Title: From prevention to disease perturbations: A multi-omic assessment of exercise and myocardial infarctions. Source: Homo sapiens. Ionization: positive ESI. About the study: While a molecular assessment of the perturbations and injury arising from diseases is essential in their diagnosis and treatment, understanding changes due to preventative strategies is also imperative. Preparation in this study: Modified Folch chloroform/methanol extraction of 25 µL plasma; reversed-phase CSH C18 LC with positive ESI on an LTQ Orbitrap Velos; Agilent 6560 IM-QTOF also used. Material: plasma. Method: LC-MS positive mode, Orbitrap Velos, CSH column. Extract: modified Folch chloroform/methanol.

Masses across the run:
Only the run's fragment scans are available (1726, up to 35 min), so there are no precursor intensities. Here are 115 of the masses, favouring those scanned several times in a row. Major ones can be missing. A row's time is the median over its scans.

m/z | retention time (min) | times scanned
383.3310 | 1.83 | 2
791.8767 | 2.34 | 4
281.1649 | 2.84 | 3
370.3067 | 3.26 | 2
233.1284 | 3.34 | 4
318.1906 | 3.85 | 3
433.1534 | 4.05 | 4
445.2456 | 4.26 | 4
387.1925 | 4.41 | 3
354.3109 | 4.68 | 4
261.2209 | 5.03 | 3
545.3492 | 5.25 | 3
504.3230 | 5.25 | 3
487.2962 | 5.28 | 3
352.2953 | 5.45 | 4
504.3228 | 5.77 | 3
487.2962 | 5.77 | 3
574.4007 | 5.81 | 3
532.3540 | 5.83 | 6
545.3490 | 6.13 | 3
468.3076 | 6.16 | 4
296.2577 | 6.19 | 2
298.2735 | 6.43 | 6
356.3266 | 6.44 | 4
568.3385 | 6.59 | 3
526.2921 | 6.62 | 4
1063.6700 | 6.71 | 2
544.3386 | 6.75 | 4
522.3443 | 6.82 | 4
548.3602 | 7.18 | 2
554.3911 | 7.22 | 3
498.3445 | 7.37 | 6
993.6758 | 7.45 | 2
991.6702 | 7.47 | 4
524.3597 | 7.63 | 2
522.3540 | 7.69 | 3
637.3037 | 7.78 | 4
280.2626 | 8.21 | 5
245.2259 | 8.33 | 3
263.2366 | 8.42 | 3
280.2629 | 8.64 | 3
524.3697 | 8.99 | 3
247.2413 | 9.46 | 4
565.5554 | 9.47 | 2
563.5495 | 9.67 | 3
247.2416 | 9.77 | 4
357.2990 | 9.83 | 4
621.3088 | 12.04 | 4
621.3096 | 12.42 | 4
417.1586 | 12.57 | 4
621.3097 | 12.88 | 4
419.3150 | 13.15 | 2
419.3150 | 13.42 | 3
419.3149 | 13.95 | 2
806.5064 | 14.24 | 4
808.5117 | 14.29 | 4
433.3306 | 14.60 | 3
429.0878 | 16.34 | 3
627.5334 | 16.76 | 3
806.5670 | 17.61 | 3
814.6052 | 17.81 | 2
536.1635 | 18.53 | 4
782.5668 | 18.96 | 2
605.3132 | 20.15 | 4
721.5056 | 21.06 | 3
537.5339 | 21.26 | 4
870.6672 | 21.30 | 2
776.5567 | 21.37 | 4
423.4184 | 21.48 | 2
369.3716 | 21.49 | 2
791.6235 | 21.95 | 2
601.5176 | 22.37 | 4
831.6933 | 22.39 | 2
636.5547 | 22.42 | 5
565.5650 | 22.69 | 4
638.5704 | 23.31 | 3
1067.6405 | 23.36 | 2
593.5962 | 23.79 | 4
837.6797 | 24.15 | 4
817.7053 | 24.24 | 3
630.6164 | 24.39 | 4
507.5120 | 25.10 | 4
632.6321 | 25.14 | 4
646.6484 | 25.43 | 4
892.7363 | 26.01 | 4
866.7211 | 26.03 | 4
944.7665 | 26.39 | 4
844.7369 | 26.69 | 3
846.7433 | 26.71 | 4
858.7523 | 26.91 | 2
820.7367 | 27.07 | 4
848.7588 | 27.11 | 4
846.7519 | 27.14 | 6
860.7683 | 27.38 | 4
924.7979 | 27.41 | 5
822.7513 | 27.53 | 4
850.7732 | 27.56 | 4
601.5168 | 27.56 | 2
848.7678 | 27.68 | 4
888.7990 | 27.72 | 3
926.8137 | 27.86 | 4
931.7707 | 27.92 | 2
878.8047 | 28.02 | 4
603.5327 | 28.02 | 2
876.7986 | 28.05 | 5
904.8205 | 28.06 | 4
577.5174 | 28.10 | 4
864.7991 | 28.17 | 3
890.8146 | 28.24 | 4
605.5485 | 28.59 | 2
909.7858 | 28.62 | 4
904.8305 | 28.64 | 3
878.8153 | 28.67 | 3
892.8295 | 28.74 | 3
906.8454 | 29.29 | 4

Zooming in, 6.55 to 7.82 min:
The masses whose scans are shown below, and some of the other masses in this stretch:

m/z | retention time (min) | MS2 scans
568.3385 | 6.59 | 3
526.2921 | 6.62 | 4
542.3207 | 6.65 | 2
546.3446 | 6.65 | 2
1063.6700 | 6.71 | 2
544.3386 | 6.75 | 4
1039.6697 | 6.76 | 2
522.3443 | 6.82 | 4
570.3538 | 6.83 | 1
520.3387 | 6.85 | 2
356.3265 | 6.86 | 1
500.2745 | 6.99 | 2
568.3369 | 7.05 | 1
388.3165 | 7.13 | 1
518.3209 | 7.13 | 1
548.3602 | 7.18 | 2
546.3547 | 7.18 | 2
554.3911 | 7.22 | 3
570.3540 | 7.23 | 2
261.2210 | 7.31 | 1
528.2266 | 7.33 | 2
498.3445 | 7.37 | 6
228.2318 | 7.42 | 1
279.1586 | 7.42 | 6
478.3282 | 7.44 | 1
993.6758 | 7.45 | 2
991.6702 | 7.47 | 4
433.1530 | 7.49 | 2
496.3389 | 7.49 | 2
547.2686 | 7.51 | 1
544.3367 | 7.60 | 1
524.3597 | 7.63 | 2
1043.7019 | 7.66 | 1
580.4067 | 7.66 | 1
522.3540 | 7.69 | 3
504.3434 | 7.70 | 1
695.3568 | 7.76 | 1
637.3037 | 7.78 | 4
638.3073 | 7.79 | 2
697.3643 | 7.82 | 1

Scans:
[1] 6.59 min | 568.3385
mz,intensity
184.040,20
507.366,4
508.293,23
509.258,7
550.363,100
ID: Ion formula C30H51NO7P+; adduct and structure open. This scan alone may not settle the call. Some main peaks are unassigned, so the spectrum may be mixed.

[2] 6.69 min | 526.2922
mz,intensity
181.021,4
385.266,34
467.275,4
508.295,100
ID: Ion formula C27H45NO7P+; adduct and structure open. This scan alone may not settle the call.

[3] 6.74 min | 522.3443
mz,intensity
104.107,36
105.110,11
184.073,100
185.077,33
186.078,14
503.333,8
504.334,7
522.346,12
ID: Tentatively the lipid LPC 18:2 (C26H50NO7P, [M+H]+). What was isolated is the M+2 isotope of that ion.

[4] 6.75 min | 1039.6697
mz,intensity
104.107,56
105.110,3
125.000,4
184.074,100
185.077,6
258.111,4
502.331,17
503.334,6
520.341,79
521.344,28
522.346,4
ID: Best ion formula, uncertain: C52H101N2O14P2+. Class: Glycerophospholipids.
Annotated peaks:
- 184.074 = C5H15NO4P+
- 104.107 = C5H14NO+

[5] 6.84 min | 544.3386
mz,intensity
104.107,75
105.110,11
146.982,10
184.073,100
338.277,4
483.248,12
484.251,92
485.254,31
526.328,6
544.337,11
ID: Likely the lipid LPC 20:4 (C28H50NO7P, [M+H]+).
Annotated peaks:
- 544.337 = C28H51NO7P+ (precursor)
- 526.328 = C28H49NO6P+
- 184.073 = C5H15NO4P+
- 104.107 = C5H14NO+

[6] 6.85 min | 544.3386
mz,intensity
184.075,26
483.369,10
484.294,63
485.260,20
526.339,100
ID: Ion formula C28H51NO7P+; adduct and structure open. This scan alone may not settle the call. Some main peaks are unassigned, so the spectrum may be mixed.

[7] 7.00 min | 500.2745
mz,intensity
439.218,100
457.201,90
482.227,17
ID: Best ion formula, uncertain: C28H34N7O2+. Some main peaks are unassigned, so the spectrum may be mixed.

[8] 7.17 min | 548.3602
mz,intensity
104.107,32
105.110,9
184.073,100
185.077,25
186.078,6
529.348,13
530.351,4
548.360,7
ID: Tentatively the lipid LPC 20:3 (C28H52NO7P, [M+H]+). What was isolated is the M+2 isotope of that ion.

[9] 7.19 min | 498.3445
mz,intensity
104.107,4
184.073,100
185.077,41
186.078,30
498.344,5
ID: Best ion formula, uncertain: C24H51NO7P+. What was isolated is the M+2 isotope of that ion.

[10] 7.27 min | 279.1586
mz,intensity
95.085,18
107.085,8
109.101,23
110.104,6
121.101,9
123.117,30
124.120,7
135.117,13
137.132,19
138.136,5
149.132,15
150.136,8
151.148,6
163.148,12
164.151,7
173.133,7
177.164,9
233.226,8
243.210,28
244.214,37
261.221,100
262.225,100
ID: Ion C16H23O4+, likely [M+H]+ of C16H22O4; structure open.

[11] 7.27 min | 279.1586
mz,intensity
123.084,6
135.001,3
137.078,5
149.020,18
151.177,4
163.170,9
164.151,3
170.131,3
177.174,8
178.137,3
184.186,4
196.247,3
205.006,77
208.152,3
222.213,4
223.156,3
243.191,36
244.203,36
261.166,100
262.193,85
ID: Ion formula C16H23O4+; adduct and structure open. This scan alone may not settle the call. Some main peaks are unassigned, so the spectrum may be mixed.

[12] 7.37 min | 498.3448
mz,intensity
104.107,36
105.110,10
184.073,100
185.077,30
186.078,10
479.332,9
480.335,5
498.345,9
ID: Ion formula C24H51NO7P+; adduct and structure open. Class: Glycerophospholipids. What was isolated is the M+2 isotope of that ion.

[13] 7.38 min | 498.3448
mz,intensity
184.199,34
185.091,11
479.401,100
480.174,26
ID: Ion formula C24H51NO7P+; adduct and structure open. What was isolated is the M+2 isotope of that ion.

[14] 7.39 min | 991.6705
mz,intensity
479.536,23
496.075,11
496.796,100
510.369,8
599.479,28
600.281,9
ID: Ion formula C48H101N2O14P2+; adduct and structure open. This scan alone may not settle the call. Some main peaks are unassigned, so the spectrum may be mixed.

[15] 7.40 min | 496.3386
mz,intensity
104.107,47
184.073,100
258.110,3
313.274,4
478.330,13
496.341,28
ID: Fragments are those of a lysophosphatidylcholine. Mass fits LPC 16:0, C24H50NO7P, as [M+H]+.
Annotated peaks:
- 496.341 = C24H51NO7P+ (precursor)
- 478.330 = C24H49NO6P+
- 313.274 = C19H37O3+
- 184.073 = C5H15NO4P+
- 104.107 = C5H14NO+

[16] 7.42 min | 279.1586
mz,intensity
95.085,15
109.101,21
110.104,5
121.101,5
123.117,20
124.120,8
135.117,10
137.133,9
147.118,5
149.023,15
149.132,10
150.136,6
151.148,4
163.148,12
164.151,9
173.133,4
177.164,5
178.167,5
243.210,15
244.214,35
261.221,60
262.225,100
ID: Ion C16H23O4+, likely [M+H]+ of C16H22O4; structure open.

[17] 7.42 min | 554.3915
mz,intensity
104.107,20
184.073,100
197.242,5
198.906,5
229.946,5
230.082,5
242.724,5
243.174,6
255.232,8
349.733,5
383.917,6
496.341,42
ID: Best ion formula, uncertain: C26H57N3O7P+.
Annotated peaks:
- 496.341 = C24H51NO7P+
- 255.232 = C16H31O2+
- 243.174 = C17H23O+
- 184.073 = C5H15NO4P+
- 104.107 = C5H14NO+

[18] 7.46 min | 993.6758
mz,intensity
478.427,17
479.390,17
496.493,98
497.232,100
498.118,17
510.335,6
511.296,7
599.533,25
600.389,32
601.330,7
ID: Ion formula C48H101N2O14P2+; adduct and structure open. What was isolated is the M+2 isotope of that ion.

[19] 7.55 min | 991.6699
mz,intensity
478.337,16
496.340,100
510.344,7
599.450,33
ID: Elutes with scan 15, and the two masses fit one molecule, C24H50NO7P, as [M+H]+ there and [2M+H]+ here. That would make the ion C48H101N2O14P2+.
Annotated peaks:
- 510.344 = C28H48NO7+

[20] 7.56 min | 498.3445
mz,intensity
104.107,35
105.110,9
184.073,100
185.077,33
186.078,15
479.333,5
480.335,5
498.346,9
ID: Best ion formula, uncertain: C24H51NO7P+. What was isolated is the M+2 isotope of that ion.

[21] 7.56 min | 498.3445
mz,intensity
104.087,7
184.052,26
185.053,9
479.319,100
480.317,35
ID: Best ion formula, uncertain: C24H51NO7P+. What was isolated is the M+2 isotope of that ion.

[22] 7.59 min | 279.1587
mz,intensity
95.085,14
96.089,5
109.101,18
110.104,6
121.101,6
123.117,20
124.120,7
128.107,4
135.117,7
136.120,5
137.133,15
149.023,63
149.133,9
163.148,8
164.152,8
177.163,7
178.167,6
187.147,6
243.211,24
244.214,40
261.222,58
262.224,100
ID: Ion C16H23O4+, likely [M+H]+ of C16H22O4; structure open.

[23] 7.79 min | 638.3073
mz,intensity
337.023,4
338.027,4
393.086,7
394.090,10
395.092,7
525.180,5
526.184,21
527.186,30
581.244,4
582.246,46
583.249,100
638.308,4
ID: Precursor loses C4H8 to 582.246.

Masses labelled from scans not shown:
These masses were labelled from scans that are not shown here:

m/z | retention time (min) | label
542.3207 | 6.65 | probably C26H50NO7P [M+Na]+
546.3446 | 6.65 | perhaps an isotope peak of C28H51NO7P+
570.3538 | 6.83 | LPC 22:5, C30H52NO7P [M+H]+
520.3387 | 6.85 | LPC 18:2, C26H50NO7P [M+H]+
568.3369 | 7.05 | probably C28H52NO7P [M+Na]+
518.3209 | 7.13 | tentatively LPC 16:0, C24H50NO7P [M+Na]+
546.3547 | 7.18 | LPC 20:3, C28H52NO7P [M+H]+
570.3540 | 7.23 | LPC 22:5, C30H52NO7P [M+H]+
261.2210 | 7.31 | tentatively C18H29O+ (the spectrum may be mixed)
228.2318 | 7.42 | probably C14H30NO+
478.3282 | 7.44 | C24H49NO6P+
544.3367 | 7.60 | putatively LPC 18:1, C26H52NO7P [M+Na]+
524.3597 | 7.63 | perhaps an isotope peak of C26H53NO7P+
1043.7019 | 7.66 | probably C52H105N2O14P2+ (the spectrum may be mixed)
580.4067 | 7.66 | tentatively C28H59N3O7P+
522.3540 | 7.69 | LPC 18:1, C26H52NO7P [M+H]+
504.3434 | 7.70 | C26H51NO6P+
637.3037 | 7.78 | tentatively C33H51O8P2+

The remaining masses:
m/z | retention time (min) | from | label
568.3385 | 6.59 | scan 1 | probably C30H51NO7P+ (the spectrum may be mixed)
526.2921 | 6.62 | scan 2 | probably C27H45NO7P+
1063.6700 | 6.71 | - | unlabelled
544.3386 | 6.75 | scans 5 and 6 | likely LPC 20:4, C28H50NO7P [M+H]+
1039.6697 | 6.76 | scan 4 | tentatively C52H101N2O14P2+
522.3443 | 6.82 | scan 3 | perhaps an isotope peak of C26H51NO7P+
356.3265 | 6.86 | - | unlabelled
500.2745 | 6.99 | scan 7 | tentatively C28H34N7O2+ (the spectrum may be mixed)
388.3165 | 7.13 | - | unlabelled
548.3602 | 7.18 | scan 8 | perhaps an isotope peak of C28H53NO7P+
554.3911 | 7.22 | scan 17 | tentatively C26H57N3O7P+
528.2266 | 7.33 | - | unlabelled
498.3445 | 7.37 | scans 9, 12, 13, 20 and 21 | perhaps an isotope peak of C24H51NO7P+
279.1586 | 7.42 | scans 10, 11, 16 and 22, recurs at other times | probably C16H22O4 [M+H]+ (perhaps background, or a peak's tail)
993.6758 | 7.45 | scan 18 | perhaps an isotope peak of C48H101N2O14P2+
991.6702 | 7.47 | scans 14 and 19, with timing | probably [2M+H]+ of the molecule that gives 496.3389 (LPC 16:0)
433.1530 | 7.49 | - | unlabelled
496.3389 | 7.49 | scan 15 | LPC 16:0, C24H50NO7P [M+H]+
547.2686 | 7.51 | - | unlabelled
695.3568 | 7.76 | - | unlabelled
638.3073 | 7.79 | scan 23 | unlabelled
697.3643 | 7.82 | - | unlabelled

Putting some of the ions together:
- At 7.49 min, 2 masses probably come from one molecule, LPC 16:0 (C24H50NO7P): 496.3389 [M+H]+ and 991.6702 [2M+H]+.